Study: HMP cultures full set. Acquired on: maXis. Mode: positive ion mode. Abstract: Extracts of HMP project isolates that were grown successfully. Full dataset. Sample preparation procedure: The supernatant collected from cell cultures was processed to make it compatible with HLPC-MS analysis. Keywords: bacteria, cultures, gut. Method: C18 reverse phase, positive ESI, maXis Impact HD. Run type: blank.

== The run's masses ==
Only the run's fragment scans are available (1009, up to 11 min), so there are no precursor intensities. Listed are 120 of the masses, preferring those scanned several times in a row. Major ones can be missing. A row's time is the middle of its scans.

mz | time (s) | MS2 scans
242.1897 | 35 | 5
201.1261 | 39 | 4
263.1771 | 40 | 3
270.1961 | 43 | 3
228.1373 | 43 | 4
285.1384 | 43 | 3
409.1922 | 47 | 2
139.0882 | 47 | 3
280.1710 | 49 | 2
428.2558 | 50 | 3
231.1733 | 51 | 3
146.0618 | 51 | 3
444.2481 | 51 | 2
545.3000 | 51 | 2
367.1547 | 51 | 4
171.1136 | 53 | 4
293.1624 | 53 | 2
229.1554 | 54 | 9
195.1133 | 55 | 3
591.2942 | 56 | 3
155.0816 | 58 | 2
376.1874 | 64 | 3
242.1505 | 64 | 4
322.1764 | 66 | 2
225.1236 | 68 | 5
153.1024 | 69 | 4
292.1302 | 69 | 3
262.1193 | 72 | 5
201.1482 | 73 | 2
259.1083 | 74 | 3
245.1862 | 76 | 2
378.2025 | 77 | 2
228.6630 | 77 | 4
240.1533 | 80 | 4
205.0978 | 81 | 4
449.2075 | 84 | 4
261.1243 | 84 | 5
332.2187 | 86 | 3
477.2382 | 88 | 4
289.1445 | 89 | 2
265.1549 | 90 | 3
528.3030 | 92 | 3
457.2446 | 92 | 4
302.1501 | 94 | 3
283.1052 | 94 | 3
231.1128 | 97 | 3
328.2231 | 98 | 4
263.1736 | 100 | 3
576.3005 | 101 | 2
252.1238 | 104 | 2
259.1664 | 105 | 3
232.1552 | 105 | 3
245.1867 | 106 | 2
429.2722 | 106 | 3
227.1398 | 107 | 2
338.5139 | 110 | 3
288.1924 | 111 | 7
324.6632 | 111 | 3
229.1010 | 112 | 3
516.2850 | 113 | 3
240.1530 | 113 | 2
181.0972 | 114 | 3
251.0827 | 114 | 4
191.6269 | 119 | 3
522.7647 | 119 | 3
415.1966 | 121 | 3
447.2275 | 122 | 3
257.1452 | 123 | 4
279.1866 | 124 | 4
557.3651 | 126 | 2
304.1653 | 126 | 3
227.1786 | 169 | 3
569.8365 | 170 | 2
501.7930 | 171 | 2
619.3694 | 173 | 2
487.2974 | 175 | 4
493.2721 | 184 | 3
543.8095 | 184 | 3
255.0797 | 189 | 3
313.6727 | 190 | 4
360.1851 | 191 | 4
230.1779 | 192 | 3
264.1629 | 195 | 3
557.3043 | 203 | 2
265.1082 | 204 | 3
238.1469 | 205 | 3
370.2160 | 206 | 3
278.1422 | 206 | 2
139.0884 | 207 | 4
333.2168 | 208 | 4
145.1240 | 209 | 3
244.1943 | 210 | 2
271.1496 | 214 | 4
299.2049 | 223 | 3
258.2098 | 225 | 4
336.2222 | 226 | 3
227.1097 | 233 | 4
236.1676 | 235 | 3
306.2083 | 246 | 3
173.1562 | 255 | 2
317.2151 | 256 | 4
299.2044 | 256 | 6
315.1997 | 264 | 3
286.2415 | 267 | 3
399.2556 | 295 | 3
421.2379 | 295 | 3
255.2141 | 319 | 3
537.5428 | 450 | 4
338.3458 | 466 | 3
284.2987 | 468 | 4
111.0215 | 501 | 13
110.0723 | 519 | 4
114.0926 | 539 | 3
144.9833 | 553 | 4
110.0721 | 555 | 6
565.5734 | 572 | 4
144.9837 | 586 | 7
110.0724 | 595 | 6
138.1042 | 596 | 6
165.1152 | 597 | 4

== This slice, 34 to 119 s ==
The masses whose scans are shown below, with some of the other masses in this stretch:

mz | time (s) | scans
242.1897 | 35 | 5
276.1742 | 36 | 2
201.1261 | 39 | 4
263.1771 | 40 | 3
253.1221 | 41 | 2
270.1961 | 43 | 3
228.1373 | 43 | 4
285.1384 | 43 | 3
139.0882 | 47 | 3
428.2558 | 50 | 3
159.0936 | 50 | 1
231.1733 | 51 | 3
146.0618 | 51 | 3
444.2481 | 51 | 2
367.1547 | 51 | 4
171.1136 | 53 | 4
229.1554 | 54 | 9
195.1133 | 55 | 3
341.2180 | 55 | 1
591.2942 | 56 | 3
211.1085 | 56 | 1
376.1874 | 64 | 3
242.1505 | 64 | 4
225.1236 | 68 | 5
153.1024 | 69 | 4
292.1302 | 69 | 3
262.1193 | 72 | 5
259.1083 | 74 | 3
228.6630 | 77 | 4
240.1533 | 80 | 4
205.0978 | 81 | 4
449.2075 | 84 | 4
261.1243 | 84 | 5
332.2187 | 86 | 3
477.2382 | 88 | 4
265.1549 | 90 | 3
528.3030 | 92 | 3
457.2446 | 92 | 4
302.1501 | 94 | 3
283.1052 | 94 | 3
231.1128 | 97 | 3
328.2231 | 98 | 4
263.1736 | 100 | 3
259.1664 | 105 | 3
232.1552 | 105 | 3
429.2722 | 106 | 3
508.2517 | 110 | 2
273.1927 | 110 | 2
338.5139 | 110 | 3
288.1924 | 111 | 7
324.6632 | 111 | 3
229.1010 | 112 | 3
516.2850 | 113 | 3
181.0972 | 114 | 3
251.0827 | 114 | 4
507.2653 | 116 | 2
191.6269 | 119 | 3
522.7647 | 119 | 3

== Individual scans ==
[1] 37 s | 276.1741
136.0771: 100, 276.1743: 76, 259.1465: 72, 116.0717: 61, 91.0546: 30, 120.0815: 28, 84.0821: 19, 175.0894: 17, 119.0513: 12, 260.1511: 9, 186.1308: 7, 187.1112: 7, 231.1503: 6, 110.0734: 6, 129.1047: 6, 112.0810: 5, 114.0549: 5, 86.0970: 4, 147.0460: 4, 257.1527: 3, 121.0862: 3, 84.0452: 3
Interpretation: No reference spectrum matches. Formula: undetermined. Losses from the precursor: NH3 to 259.1465. Fragments with one fitting formula: 120.0815 C8H10N+, 91.0546 C7H7+.

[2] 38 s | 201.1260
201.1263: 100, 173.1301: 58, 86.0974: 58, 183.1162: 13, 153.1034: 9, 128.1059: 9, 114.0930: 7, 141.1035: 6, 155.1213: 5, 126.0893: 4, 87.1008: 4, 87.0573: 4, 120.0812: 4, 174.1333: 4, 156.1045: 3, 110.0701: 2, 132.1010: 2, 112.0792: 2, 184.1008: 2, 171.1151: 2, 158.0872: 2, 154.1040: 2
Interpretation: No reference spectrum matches. Formula: undetermined. Losses from the precursor: H2O to 183.1162, CO to 173.1301, C2H4O2 to 141.1035. Fragments with one fitting formula: 86.0974 C5H12N+.

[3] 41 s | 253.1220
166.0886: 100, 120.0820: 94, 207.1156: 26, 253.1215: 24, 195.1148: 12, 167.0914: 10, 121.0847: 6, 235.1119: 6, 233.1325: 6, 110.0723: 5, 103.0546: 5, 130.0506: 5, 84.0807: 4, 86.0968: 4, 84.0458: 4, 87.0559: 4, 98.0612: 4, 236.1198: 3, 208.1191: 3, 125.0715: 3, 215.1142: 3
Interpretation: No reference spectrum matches. Formula: undetermined. Losses from the precursor: CH2O2 to 207.1156. Fragments with one fitting formula: 103.0546 C8H7+.

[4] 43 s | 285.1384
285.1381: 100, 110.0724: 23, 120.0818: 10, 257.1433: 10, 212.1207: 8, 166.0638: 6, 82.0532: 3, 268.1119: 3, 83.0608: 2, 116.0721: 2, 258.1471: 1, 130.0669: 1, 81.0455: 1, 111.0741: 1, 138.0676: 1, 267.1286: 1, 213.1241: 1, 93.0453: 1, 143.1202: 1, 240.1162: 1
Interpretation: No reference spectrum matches. Formula candidates: C17H18FN2O+, score 0.13. Losses from the precursor: NH3 to 268.1119, CO to 257.1433. Fragments with one fitting formula: 83.0608 C4H7N2+.

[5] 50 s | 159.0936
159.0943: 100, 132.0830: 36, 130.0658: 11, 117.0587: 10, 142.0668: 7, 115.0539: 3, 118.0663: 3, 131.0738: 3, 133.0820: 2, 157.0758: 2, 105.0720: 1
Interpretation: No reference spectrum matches. Formula: undetermined. Losses from the precursor: NH3 to 142.0668, HCN to 132.0830. Fragments with one fitting formula: 130.0658 C9H8N+.

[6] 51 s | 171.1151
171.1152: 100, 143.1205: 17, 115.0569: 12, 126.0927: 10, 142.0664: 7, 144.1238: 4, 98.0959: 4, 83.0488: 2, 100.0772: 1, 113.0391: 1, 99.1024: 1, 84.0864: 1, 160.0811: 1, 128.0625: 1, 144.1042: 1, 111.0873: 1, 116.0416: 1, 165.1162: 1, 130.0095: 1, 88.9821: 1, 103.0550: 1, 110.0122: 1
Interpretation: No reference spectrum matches. Formula: undetermined. Losses from the precursor: CO to 143.1205, CH3NO to 126.0927.

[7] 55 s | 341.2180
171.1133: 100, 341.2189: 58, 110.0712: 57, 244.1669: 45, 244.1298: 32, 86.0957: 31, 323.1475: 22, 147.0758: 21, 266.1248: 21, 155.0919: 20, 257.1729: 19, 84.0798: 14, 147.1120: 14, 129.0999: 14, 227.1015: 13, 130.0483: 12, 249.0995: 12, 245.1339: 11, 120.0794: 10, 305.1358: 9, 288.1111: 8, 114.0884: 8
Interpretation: The ion at 171.1133 would be the monomer if this is a proton-bound dimer. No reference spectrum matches. Formula candidates: C16H29N4O4+, score 0.66. If right, neutral C16H28N4O4, [M+H]+. Assuming C16H29N4O4+: fragment formulas: 257.1729 C14H25O4+, 244.1298 C10H18N3O4+, 227.1015 C10H15N2O4+, 171.1133 C8H15N2O2+, 155.0919 C6H11N4O+, 147.1120 C6H15N2O2+, 147.0758 C5H11N2O3+, 120.0794 C8H10N+, 110.0712 C5H8N3+, 86.0957 C5H12N+, 84.0798 C5H10N+.

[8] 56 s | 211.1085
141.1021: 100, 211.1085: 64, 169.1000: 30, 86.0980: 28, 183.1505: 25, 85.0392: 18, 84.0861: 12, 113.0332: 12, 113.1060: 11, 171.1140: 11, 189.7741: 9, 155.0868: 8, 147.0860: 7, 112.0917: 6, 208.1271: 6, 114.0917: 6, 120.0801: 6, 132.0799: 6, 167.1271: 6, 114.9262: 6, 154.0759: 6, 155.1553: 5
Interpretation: Ion C10H15N2O3+, likely [M+H]+ of C10H14N2O3; structure open. Estimated probability 0.72. Class: Carboxylic acids and derivatives. A better scan would help confirm this.
Annotated peaks: m/z 85.0392 C3H5N2O+ | m/z 113.0332 C4H5N2O2+ | m/z 113.1060 C6H13N2+ | m/z 114.0917 C6H12NO+ | m/z 120.0801 C8H10N+ | m/z 132.0799 C9H10N+ | m/z 141.1021 C7H13N2O+ | m/z 211.1085 C10H15N2O3+ (precursor)

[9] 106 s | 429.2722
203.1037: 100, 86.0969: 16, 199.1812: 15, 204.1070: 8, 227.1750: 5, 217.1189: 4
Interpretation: Ion C20H37N4O6+, likely [M+H]+ of C20H36N4O6; structure open. Estimated probability 0.99. Class: Polypeptides.
Annotated peaks: m/z 86.0969 C5H12N+ | m/z 199.1812 C11H23N2O+ | m/z 203.1037 C11H13N3O+• | m/z 217.1189 C9H17N2O4+ | m/z 227.1750 C12H23N2O2+

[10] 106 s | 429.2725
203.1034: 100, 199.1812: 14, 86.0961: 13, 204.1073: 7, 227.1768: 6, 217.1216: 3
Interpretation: Ion C20H37N4O6+, likely [M+H]+ of C20H36N4O6; structure open. Estimated probability 0.99.
Annotated peaks: m/z 86.0961 C5H12N+ | m/z 199.1812 C11H23N2O+ | m/z 203.1034 C8H15N2O4+

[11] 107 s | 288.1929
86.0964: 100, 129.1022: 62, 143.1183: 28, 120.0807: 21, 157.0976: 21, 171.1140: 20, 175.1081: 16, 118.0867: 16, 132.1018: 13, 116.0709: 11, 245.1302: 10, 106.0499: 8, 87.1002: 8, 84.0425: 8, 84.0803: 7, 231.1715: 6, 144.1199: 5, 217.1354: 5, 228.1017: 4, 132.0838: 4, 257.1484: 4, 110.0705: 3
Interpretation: Ion C13H26N3O4+, likely [M+H]+ of C13H25N3O4; structure open. Estimated probability 0.96.
Annotated peaks: m/z 84.0803 C5H10N+ | m/z 86.0964 C5H12N+ | m/z 106.0499 C3H8NO3+ | m/z 116.0709 C5H10NO2+ | m/z 118.0867 C5H12NO2+ | m/z 120.0807 C8H10N+ | m/z 129.1022 C6H13N2O+ | m/z 132.1018 C6H14NO2+ | m/z 143.1183 C7H15N2O+ | m/z 157.0976 C7H13N2O2+ | m/z 175.1081 C7H15N2O3+
Ranked candidates for C13H25N3O4 [M+H]+: Gly-Val-Leu, CC(C)CC(NC(=O)C(NC(=O)CN)C(C)C)C(=O)O (0.10) | Gly-Leu-Val, CC(C)CC(NC(=O)CN)C(=O)NC(C(=O)O)C(C)C (0.08) | Leu-Gly-Val, CC(C)CC(N)C(=O)NCC(=O)NC(C(=O)O)C(C)C (0.07) | Gly-Ile-Val, CCC(C)C(NC(=O)CN)C(=O)NC(C(=O)O)C(C)C (0.06) | Gly-Val-Ile, CCC(C)C(NC(=O)C(NC(=O)CN)C(C)C)C(=O)O (0.05) | not listed (0.64)

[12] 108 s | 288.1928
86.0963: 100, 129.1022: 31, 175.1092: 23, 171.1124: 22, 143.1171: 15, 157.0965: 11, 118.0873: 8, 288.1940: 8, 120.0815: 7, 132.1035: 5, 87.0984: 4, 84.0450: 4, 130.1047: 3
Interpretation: Ion C13H26N3O4+, likely [M+H]+ of C13H25N3O4; structure open. Estimated probability 0.99.
Annotated peaks: m/z 86.0963 C5H12N+ | m/z 120.0815 C8H10N+ | m/z 129.1022 C6H13N2O+ | m/z 143.1171 C7H15N2O+ | m/z 157.0965 C7H13N2O2+ | m/z 171.1124 C8H15N2O2+ | m/z 175.1092 C10H13N3+• | m/z 288.1940 C13H26N3O4+ (precursor)
Ranked candidates for C13H25N3O4 [M+H]+: Gly-Val-Leu, CC(C)CC(NC(=O)C(NC(=O)CN)C(C)C)C(=O)O (0.10) | Gly-Leu-Val, CC(C)CC(NC(=O)CN)C(=O)NC(C(=O)O)C(C)C (0.08) | Leu-Gly-Val, CC(C)CC(N)C(=O)NCC(=O)NC(C(=O)O)C(C)C (0.07) | Gly-Ile-Val, CCC(C)C(NC(=O)CN)C(=O)NC(C(=O)O)C(C)C (0.06) | Gly-Val-Ile, CCC(C)C(NC(=O)C(NC(=O)CN)C(C)C)C(=O)O (0.05) | not listed (0.64)

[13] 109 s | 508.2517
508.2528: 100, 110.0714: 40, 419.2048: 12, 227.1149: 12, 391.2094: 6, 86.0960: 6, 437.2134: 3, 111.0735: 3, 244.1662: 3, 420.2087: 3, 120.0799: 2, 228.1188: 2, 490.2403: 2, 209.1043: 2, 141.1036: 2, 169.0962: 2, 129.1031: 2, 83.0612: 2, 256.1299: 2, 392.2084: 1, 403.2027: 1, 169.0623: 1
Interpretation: Ion C22H34N7O7+, likely [M+H]+ of C22H33N7O7; structure open. Estimated probability 0.91.
Annotated peaks: m/z 83.0612 C4H7N2+ | m/z 86.0960 C5H12N+ | m/z 110.0714 C5H8N3+ | m/z 120.0799 C8H10N+ | m/z 129.1031 C6H13N2O+ | m/z 169.0962 C8H13N2O2+ | m/z 391.2094 C18H27N6O4+ | m/z 437.2134 C19H29N6O6+ | m/z 490.2403 C22H32N7O6+ | m/z 508.2528 C22H34N7O7+ (precursor)
Ranked candidates for C22H33N7O7 [M+H]+: CCC(C)C(NC(=O)CNC(=O)C1CCC(=O)N1)C(=O)NC(Cc1cnc[nH]1)C(=O)NC(C)C(=O)O (in silico) (0.21) | not listed (0.79)

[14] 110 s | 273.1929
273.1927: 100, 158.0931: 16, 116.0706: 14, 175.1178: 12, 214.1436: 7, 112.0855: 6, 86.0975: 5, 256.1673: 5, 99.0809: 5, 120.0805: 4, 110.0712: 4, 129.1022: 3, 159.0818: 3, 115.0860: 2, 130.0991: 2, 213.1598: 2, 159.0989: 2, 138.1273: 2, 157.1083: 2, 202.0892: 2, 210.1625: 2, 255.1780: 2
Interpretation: C12H24N4O3, [M+H]+: Arg-C6:0 or an isomer (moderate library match). CCCCCC(=O)NC(CCCNC(=N)N)C(=O)O.
Annotated peaks: m/z 99.0809 C6H11O+ | m/z 110.0712 C5H8N3+ | m/z 112.0855 C5H10N3+ | m/z 115.0860 C5H11N2O+ | m/z 116.0706 C5H10NO2+ | m/z 120.0805 C8H10N+ | m/z 157.1083 C6H13N4O+ | m/z 175.1178 C6H15N4O2+ | m/z 213.1598 C11H21N2O2+ | m/z 214.1436 C11H20NO3+ | m/z 273.1927 C12H25N4O3+ (precursor)

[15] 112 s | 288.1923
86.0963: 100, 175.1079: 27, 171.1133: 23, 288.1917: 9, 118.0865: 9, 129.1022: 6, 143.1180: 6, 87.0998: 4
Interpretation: Tentatively Ile-Gly-Val, CCC(C)C(N)C(=O)NCC(=O)NC(C(=O)O)C(C)C or a related isomer (C13H25N3O4, [M+H]+). Estimated probability 0.56.
Annotated peaks: m/z 86.0963 C5H12N+ | m/z 118.0865 C5H12NO2+ | m/z 129.1022 C6H13N2O+ | m/z 143.1180 C7H15N2O+ | m/z 171.1133 C8H15N2O2+ | m/z 175.1079 C7H15N2O3+ | m/z 288.1917 C13H26N3O4+ (precursor)

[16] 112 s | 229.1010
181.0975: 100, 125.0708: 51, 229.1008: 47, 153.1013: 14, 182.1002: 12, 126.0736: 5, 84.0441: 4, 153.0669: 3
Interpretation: Tentatively cyclo(methionylpropyl), CSCCC1NC(=O)C2CCCN2C1=O or a related isomer (C10H16N2O2S, [M+H]+). Estimated probability 0.60.
Annotated peaks: m/z 84.0441 C4H6NO+ | m/z 125.0708 C6H9N2O+ | m/z 153.1013 C8H13N2O+ | m/z 181.0975 C9H13N2O2+ | m/z 229.1008 C10H17N2O2S+ (precursor)

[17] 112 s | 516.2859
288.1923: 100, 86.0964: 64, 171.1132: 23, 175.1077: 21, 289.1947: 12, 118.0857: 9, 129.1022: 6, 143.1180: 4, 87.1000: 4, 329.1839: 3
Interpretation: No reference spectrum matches. Formula: undetermined. Fragments with one fitting formula: 118.0857 C5H12NO2+, 86.0964 C5H12N+.

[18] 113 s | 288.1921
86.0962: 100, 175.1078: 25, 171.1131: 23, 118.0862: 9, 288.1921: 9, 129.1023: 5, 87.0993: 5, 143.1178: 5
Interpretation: Tentatively Ile-Gly-Val, CCC(C)C(N)C(=O)NCC(=O)NC(C(=O)O)C(C)C or a related isomer (C13H25N3O4, [M+H]+). Estimated probability 0.56. Class: Polypeptides.
Annotated peaks: m/z 86.0962 C5H12N+ | m/z 118.0862 C5H12NO2+ | m/z 129.1023 C6H13N2O+ | m/z 143.1178 C7H15N2O+ | m/z 171.1131 C8H15N2O2+ | m/z 175.1078 C7H15N2O3+ | m/z 288.1921 C13H26N3O4+ (precursor)

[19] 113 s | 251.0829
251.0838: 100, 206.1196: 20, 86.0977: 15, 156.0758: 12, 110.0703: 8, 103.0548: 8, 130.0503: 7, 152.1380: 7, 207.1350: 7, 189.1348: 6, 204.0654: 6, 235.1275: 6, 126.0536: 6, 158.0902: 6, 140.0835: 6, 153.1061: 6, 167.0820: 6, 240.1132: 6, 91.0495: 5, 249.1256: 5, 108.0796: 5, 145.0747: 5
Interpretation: Comes out with scan 16, and the two masses fit one molecule, C10H16N2O2S, as [M+H]+ there and [M+Na]+ here. That would make the ion C10H16N2NaO2S+.

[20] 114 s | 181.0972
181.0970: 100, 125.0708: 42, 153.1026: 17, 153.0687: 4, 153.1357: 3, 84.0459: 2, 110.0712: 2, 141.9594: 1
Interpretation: The ion is C9H13N2O2+. May be an in-source fragment. Estimated probability 1.00.
Annotated peaks: m/z 125.0708 C6H9N2O+ | m/z 153.1026 C8H13N2O+ | m/z 181.0970 C9H13N2O2+ (precursor)

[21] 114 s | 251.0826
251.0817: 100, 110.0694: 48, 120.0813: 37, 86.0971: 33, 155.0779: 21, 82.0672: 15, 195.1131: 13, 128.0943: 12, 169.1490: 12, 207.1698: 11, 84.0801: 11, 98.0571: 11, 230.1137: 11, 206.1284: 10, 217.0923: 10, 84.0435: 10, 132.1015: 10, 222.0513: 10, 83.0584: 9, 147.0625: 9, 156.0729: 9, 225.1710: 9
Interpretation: Elutes with scan 16, and the two masses fit one molecule, C10H16N2O2S, as [M+H]+ there and [M+Na]+ here. From this scan alone: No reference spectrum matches. Formula: undetermined. Fragments with one fitting formula: 86.0971 C5H12N+, 84.0801 C5H10N+.

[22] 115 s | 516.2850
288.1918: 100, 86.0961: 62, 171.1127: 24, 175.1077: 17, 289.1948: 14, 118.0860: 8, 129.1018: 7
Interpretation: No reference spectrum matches. Formula candidates: C31H38N3O4+, score 0.22. Fragments with one fitting formula: 118.0860 C5H12NO2+, 86.0961 C5H12N+.

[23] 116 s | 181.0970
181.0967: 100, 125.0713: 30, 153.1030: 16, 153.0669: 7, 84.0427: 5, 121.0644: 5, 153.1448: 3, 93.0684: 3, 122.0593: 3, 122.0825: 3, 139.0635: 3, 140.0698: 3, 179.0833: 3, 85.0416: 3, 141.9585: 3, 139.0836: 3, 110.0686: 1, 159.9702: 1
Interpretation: The ion is C9H13N2O2+. May be an in-source fragment. Estimated probability 1.00.
Annotated peaks: m/z 93.0684 C7H9+ | m/z 121.0644 C8H9O+ | m/z 122.0593 C7H8NO+ | m/z 125.0713 C6H9N2O+ | m/z 140.0698 C7H10NO2+ | m/z 153.1030 C8H13N2O+ | m/z 181.0967 C9H13N2O2+ (precursor)

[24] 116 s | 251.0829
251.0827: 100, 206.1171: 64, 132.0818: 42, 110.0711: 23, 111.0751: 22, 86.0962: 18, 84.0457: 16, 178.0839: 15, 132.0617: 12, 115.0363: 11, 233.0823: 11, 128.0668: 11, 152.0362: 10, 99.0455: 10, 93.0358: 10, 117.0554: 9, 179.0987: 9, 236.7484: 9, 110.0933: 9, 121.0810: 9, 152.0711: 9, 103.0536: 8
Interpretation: Elutes with scan 16, and the two masses fit one molecule, C10H16N2O2S, as [M+H]+ there and [M+Na]+ here. From this scan alone: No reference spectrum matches. Formula: undetermined. Fragments with one fitting formula: 103.0536 C8H7+, 86.0962 C5H12N+.

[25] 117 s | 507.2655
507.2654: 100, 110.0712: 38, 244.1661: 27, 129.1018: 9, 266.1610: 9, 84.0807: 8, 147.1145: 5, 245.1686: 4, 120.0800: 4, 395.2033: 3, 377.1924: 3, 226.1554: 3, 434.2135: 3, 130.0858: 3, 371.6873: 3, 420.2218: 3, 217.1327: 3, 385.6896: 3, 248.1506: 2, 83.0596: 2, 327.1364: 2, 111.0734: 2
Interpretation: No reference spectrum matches. Formula: undetermined. Fragments with one fitting formula: 120.0800 C8H10N+, 84.0807 C5H10N+.

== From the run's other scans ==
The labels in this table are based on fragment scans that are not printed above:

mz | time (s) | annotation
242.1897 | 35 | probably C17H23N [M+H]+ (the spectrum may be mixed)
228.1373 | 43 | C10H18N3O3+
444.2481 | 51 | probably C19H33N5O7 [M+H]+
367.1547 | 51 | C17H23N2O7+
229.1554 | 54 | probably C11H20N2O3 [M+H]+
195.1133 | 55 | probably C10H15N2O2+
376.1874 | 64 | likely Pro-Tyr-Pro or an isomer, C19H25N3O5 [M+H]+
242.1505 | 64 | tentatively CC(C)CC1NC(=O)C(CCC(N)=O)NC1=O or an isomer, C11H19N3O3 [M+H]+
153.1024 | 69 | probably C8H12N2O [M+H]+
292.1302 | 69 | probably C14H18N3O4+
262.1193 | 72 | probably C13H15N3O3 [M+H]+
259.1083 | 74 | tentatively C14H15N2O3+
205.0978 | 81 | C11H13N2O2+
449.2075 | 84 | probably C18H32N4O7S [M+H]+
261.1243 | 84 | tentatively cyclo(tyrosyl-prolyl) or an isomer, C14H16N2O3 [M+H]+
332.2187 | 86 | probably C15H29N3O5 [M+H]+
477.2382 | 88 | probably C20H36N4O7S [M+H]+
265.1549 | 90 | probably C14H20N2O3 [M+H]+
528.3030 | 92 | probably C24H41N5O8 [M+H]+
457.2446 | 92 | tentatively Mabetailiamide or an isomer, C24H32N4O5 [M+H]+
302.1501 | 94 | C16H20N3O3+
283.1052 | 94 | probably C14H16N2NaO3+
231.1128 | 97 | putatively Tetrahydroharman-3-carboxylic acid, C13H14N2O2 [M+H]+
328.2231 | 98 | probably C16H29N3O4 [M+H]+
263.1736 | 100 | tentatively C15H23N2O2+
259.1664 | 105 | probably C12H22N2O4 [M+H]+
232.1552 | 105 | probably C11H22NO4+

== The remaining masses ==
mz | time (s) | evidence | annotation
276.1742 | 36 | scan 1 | unknown
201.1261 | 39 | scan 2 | unknown
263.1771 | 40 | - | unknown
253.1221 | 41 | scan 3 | unknown
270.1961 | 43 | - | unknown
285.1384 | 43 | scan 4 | unknown
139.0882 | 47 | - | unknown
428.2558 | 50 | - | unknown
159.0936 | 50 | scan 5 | unknown
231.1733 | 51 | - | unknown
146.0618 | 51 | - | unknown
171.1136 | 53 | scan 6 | unknown
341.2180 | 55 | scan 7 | unknown
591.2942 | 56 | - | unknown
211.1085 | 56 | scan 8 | probably C10H14N2O3 [M+H]+
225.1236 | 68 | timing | probably [M+H-NH3]+ of the molecule that gives 242.1505 (tentatively CC(C)CC1NC(=O)C(CCC(N)=O)NC1=O or an isomer)
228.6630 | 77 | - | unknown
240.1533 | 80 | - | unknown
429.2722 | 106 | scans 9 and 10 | probably C20H36N4O6 [M+H]+
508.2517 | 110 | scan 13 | probably C22H33N7O7 [M+H]+
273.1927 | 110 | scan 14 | tentatively Arg-C6:0 or an isomer, C12H24N4O3 [M+H]+
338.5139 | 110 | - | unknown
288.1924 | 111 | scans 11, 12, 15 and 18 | tentatively Ile-Gly-Val or an isomer, C13H25N3O4 [M+H]+
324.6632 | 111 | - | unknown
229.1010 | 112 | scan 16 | tentatively cyclo(methionylpropyl) or an isomer, C10H16N2O2S [M+H]+
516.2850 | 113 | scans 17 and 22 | unknown
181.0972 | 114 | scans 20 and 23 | C9H13N2O2+
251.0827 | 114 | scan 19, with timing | probably [M+Na]+ of the molecule that gives 229.1010 (tentatively cyclo(methionylpropyl) or an isomer)
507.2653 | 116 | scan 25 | unknown
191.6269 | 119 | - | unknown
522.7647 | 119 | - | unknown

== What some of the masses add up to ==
- At 64 s, 2 masses probably come from one molecule, tentatively CC(C)CC1NC(=O)C(CCC(N)=O)NC1=O or an isomer (C11H19N3O3): 242.1505 [M+H]+ and 225.1236 [M+H-NH3]+.
- At 112 s, 2 masses probably come from one molecule, tentatively cyclo(methionylpropyl) or an isomer (C10H16N2O2S): 229.1010 [M+H]+ and 251.0827 [M+Na]+.